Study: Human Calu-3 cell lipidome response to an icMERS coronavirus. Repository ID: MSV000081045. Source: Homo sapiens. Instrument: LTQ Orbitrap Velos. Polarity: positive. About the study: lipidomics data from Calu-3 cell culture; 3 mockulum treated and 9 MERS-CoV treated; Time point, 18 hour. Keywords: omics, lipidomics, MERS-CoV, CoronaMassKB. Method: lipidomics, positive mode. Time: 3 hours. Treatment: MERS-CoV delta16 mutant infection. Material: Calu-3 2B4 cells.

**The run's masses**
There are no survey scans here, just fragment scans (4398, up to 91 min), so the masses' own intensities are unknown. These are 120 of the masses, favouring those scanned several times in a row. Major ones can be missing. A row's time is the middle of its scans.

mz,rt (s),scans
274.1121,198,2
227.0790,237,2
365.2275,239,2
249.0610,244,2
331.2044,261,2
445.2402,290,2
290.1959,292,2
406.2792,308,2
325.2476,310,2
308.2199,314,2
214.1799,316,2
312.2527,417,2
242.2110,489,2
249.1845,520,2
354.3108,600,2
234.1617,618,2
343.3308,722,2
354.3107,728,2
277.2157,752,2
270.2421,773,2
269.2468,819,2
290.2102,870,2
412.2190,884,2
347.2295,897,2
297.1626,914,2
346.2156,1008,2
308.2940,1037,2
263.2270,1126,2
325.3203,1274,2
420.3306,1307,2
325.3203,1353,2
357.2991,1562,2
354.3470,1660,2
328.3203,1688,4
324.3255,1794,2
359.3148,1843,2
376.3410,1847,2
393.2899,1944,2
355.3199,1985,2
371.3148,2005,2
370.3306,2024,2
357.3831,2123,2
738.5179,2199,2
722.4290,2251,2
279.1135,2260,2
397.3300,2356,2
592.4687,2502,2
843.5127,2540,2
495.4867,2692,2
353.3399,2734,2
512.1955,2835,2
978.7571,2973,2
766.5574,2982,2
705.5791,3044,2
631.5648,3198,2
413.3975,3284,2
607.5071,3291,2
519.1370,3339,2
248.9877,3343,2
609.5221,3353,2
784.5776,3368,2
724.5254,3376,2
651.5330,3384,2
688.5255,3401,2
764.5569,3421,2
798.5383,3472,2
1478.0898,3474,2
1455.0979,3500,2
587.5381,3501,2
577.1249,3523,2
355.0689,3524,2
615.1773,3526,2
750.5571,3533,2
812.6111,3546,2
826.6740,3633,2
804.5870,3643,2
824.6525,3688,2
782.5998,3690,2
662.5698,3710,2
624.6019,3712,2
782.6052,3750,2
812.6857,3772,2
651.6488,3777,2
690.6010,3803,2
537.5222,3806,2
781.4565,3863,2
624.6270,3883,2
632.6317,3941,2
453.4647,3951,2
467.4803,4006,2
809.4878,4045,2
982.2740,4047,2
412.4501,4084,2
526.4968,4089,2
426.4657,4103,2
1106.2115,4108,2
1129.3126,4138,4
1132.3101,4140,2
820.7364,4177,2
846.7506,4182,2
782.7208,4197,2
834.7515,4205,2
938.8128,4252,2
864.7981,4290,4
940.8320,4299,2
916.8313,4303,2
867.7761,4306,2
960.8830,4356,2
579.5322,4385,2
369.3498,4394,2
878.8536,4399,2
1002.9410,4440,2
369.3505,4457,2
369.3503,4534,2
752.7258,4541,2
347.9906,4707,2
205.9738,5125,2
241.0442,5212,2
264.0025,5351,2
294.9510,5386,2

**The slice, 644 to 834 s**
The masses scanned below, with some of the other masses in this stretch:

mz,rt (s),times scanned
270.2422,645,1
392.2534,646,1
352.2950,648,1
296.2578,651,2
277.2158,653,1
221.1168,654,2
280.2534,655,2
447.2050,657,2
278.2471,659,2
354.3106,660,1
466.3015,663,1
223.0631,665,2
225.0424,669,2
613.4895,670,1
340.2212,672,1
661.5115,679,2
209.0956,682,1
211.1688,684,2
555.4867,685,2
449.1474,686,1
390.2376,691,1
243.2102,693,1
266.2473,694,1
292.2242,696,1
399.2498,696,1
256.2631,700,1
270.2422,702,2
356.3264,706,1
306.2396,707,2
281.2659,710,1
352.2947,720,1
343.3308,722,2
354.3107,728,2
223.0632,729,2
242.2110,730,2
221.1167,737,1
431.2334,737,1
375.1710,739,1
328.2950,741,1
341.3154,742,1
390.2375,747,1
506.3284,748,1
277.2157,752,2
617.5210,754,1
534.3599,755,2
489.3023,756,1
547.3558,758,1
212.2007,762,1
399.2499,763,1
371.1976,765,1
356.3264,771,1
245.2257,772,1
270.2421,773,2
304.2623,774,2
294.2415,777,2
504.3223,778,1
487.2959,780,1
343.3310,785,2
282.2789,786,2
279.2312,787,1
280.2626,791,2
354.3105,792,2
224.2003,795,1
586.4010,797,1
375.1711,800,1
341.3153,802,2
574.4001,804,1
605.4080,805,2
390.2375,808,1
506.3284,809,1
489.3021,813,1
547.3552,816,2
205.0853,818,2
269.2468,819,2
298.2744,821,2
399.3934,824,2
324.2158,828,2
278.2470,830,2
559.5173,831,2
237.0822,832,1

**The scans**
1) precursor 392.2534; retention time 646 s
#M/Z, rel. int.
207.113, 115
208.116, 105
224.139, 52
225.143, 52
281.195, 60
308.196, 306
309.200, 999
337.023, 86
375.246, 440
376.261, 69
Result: Ion formula C21H34N3O4+; adduct and structure open. This scan alone may not settle the call. Some main peaks are unassigned, so the spectrum may be mixed.

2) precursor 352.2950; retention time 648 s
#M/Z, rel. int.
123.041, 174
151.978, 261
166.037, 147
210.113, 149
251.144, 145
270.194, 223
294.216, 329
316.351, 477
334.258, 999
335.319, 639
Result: Tentative composition C20H38N3O2+. This scan alone may not settle the call.

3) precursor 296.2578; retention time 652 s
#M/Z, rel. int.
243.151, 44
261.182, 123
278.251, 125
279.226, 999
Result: Tentative composition C18H34NO2+. Some main peaks are unassigned, so the spectrum may be mixed.

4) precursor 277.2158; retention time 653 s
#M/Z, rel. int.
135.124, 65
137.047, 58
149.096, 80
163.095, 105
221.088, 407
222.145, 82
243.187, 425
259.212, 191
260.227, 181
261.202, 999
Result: Ion formula C18H29O2+; adduct and structure open. This scan alone may not settle the call. Some main peaks are unassigned, so the spectrum may be mixed.

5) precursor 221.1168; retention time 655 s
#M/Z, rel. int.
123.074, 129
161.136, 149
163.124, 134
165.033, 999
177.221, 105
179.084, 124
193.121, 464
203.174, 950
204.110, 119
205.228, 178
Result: Ion formula C13H17O3+; adduct and structure open. This scan alone may not settle the call. Some main peaks are unassigned, so the spectrum may be mixed.

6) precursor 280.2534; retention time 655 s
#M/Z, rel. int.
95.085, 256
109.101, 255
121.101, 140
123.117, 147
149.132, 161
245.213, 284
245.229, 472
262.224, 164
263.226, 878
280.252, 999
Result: Unknown.

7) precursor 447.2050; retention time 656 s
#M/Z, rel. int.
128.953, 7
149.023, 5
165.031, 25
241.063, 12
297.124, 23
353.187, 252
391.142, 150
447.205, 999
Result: Ranked ion formulas (unconfirmed): C21H37O6P2+ 0.42. Precursor loses C4H8 to 391.142.

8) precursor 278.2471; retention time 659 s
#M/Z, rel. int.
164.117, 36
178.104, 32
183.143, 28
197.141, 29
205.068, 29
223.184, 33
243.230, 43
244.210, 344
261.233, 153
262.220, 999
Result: Tentative composition C18H32NO+. This scan alone may not settle the call. Some main peaks are unassigned, so the spectrum may be mixed.

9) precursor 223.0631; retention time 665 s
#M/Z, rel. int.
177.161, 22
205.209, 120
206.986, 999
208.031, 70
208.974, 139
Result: Reads as siloxane background ion. This scan alone may not settle the call. (p = 0.93)

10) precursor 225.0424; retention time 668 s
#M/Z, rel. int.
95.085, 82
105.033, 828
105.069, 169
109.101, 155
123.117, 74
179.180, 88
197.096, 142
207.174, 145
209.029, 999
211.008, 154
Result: Fragments with one fitting formula: 105.069 C8H9+.

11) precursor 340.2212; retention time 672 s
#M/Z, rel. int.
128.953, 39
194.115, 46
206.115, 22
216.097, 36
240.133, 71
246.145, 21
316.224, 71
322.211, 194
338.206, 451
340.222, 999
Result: Ranked ion formulas (unconfirmed): C17H30N3O4+ 0.76. The first would be C17H29N3O4 as [M+H]+. Precursor loses H2O to 322.211.

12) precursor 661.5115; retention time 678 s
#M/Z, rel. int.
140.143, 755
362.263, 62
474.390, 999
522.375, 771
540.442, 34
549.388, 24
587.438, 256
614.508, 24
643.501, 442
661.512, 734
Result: Precursor loses H2O to 643.501. Fragments with one fitting formula: 140.143 C9H18N+.

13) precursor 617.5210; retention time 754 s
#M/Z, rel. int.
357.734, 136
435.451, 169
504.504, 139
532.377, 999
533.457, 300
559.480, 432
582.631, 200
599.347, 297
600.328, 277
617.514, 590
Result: No confident match or formula.

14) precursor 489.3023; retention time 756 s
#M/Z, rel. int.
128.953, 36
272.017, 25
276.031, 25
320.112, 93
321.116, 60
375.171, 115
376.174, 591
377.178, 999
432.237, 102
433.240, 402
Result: Tentative composition C29H44O4P+. The selected precursor is its M+2 isotope peak.

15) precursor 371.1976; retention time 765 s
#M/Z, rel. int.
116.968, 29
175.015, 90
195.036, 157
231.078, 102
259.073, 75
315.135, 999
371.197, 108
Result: Ranked ion formulas (unconfirmed): C19H32O5P+ 0.27. Precursor loses C4H8 to 315.135.

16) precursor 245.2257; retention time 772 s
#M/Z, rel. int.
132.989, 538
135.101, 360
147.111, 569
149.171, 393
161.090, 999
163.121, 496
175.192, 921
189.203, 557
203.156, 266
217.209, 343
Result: Ion formula C18H29+; adduct and structure open. This scan alone may not settle the call. Some main peaks are unassigned, so the spectrum may be mixed.

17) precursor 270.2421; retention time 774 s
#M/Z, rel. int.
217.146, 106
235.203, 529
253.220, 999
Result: Ion formula C16H32NO2+; adduct and structure open. Some main peaks are unassigned, so the spectrum may be mixed.

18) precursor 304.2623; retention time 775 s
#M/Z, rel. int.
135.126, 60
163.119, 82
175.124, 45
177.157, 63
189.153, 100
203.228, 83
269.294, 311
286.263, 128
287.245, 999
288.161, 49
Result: Tentative composition C20H34NO+. Some main peaks are unassigned, so the spectrum may be mixed.

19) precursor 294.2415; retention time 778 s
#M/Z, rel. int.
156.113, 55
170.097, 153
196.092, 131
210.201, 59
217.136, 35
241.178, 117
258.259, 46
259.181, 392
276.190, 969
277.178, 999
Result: Ion formula C18H32NO2+; adduct and structure open. This scan alone may not settle the call. Some main peaks are unassigned, so the spectrum may be mixed.

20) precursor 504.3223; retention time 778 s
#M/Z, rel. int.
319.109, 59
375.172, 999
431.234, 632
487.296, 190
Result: Tentative composition C29H47NO4P+. (p = 0.59).
Structure candidates for C29H43O4P [M+NH4]+, most likely first:
  47% CC(C)(C)c1cc2c(c(C(C)(C)C)c1)OP(=O)(O)Oc1c(cc(C(C)(C)C)cc1C(C)(C)C)C2
  53% other

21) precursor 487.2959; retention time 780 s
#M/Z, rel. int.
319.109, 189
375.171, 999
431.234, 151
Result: [M+H]+ of C29H43O4P; best candidate, uncertain: CC(C)(C)c1cc2c(c(C(C)(C)C)c1)OP(=O)(O)Oc1c(cc(C(C)(C)C)cc1C(C)(C)C)C2. (p = 0.54). Class: Organic phosphoric acids and derivatives.
Structure candidates for C29H43O4P [M+H]+, most likely first:
  54% CC(C)(C)c1cc2c(c(C(C)(C)C)c1)OP(=O)(O)Oc1c(cc(C(C)(C)C)cc1C(C)(C)C)C2
  4% CC(C)(C)c1ccc2c(C(C)(C)C)c1Cc1c(C(C)(C)C)ccc(c1C(C)(C)C)OP(=O)(O)O2
  4% COP1(=O)Oc2c(cc(C(C)(C)C)cc2C(C)(C)C)-c2cc(C(C)(C)C)cc(C(C)(C)C)c2O1
  4% CC(C)(C)c1cc2c(c(C(C)(C)C)c1)Cc1c(cc(C(C)(C)C)cc1C(C)(C)C)OP(=O)(O)O2
  34% other

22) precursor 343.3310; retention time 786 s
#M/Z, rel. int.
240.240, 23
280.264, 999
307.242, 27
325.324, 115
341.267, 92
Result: Tentative composition C20H43N2O2+. (p = 0.84)

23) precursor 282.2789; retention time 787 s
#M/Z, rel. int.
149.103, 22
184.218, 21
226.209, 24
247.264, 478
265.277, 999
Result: Tentatively the lipid FA 18:1 amide (C18H35NO, [M+H]+). This scan alone may not settle the call. (p = 0.63)

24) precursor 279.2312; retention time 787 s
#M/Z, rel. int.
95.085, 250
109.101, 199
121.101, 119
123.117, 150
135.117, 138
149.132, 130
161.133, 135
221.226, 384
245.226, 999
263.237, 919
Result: Ion formula C18H31O2+; adduct and structure open. (p = 1.00)

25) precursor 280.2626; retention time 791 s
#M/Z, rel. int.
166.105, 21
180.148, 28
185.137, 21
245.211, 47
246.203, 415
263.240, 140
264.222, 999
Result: Ion formula C18H34NO+; adduct and structure open. This scan alone may not settle the call. Some main peaks are unassigned, so the spectrum may be mixed.

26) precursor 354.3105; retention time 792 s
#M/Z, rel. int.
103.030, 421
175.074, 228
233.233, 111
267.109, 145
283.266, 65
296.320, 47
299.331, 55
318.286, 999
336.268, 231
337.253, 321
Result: Reads as siloxane background ion. This scan alone may not settle the call. (p = 0.93)

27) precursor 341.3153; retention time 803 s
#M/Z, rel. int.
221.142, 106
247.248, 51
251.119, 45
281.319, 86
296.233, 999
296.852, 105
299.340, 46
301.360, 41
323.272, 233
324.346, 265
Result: Tentative composition C20H41N2O2+. This scan alone may not settle the call.

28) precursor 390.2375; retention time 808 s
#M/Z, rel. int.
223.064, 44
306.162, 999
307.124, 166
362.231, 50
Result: Ranked ion formulas (unconfirmed): C21H32N3O4+ 0.19.

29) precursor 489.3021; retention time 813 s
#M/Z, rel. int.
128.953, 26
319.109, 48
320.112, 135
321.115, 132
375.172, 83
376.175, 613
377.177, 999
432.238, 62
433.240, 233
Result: Tentative composition C29H44O4P+. The selected precursor is its M+2 isotope peak.

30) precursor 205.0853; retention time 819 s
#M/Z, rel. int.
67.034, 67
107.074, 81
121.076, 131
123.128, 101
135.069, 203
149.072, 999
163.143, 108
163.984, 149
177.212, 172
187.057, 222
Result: Ion formula C12H13O3+; adduct and structure open. This scan alone may not settle the call. Some main peaks are unassigned, so the spectrum may be mixed.

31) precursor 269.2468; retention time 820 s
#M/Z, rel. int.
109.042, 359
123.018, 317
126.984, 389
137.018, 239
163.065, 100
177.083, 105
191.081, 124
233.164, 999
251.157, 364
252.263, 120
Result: Ion formula C17H33O2+; adduct and structure open. This scan alone may not settle the call. Some main peaks are unassigned, so the spectrum may be mixed.

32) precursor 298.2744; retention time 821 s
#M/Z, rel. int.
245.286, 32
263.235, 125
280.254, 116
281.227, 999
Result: Tentative composition C18H36NO2+. This scan alone may not settle the call. Some main peaks are unassigned, so the spectrum may be mixed.

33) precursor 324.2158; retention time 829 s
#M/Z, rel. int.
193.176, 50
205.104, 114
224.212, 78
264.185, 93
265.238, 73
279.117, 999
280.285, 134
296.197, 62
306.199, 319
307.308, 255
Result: Tentative composition C18H30NO4+. Some main peaks are unassigned, so the spectrum may be mixed.

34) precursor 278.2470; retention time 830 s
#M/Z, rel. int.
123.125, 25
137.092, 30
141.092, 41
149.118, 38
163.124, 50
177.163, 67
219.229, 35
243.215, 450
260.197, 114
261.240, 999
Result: Ion formula C18H32NO+; adduct and structure open. Another ion of the same compound would help confirm this. Some main peaks are unassigned, so the spectrum may be mixed.

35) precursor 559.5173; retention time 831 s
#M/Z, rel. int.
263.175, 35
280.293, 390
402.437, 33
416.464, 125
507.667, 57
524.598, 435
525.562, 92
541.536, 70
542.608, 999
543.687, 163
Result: Tentative composition C36H67N2O2+. This scan alone may not settle the call. Some main peaks are unassigned, so the spectrum may be mixed.

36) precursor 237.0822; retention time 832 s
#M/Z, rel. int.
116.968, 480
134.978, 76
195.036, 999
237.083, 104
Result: Reads as inorganic or metal-containing ion. (p = 0.93)

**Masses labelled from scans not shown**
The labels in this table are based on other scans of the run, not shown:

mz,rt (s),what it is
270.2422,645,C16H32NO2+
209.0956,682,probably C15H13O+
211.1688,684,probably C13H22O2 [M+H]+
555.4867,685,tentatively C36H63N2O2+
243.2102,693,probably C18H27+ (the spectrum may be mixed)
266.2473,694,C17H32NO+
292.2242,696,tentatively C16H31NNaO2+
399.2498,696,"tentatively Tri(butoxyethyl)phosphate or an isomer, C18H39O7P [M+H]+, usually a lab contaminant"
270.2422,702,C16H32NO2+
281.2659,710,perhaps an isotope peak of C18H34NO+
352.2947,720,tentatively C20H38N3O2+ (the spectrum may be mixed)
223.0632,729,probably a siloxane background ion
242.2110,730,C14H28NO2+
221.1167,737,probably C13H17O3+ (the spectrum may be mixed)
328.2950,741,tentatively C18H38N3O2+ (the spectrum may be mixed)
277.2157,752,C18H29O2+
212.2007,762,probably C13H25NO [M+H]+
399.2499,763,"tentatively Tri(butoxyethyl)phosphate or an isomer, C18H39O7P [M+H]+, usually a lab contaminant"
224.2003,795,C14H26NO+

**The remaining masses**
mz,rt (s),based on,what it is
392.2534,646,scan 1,probably C21H34N3O4+ (the spectrum may be mixed)
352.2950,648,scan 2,tentatively C20H38N3O2+
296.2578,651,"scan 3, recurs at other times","tentatively C18H34NO2+ (the spectrum may be mixed) (perhaps background, or a peak's tail)"
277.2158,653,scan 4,probably C18H29O2+ (the spectrum may be mixed)
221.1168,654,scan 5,probably C13H17O3+ (the spectrum may be mixed)
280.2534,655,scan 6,unlabelled
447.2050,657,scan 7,unlabelled
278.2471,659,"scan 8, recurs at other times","tentatively C18H32NO+ (the spectrum may be mixed) (perhaps background, or a peak's tail)"
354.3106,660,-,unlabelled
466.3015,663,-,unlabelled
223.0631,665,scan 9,probably a siloxane background ion
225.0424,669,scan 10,unlabelled
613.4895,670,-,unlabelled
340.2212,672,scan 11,unlabelled
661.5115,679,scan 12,unlabelled
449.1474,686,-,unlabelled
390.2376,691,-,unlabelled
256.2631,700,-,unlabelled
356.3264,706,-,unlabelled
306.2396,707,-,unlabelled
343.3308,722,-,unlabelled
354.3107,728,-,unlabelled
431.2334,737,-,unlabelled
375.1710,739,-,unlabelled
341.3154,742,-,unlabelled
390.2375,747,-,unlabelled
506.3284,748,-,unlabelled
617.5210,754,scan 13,unlabelled
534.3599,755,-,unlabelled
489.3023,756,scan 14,perhaps an isotope peak of C29H44O4P+
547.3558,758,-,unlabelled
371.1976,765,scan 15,unlabelled
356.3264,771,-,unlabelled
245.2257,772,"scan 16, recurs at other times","probably C18H29+ (the spectrum may be mixed) (perhaps background, or a peak's tail)"
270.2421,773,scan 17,probably C16H32NO2+ (the spectrum may be mixed)
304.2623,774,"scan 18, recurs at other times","tentatively C20H34NO+ (the spectrum may be mixed) (perhaps background, or a peak's tail)"
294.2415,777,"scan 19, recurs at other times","probably C18H32NO2+ (the spectrum may be mixed) (perhaps background, or a peak's tail)"
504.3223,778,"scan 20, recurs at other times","tentatively C29H47NO4P+ (perhaps background, or a peak's tail)"
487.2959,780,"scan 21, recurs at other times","tentatively CC(C)(C)c1cc2c(c(C(C)(C)C)c1)OP(=O)(O)Oc1c(cc(C(C)(C)C)cc1C(C)(C)C)C2, C29H43O4P [M+H]+, usually a lab contaminant (perhaps background, or a peak's tail)"
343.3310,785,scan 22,tentatively C20H43N2O2+
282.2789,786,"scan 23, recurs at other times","tentatively FA 18:1 amide, C18H35NO [M+H]+, usually a lab contaminant (perhaps background, or a peak's tail)"
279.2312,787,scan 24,C18H31O2+
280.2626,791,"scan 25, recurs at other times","probably C18H34NO+ (the spectrum may be mixed) (perhaps background, or a peak's tail)"
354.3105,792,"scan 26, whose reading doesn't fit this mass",unlabelled
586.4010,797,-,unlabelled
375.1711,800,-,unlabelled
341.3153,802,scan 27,tentatively C20H41N2O2+
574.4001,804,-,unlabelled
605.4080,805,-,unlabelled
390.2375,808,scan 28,unlabelled
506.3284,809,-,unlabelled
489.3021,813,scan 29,perhaps an isotope peak of C29H44O4P+
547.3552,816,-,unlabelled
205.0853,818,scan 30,probably C12H13O3+ (the spectrum may be mixed)
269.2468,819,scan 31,probably C17H33O2+ (the spectrum may be mixed)
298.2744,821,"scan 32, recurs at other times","tentatively C18H36NO2+ (the spectrum may be mixed) (perhaps background, or a peak's tail)"
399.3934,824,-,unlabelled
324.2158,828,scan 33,tentatively C18H30NO4+ (the spectrum may be mixed)
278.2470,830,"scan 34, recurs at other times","probably C18H32NO+ (the spectrum may be mixed) (perhaps background, or a peak's tail)"
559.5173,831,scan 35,tentatively C36H67N2O2+ (the spectrum may be mixed)
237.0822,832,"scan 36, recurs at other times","probably an inorganic or metal-containing ion (perhaps background, or a peak's tail)"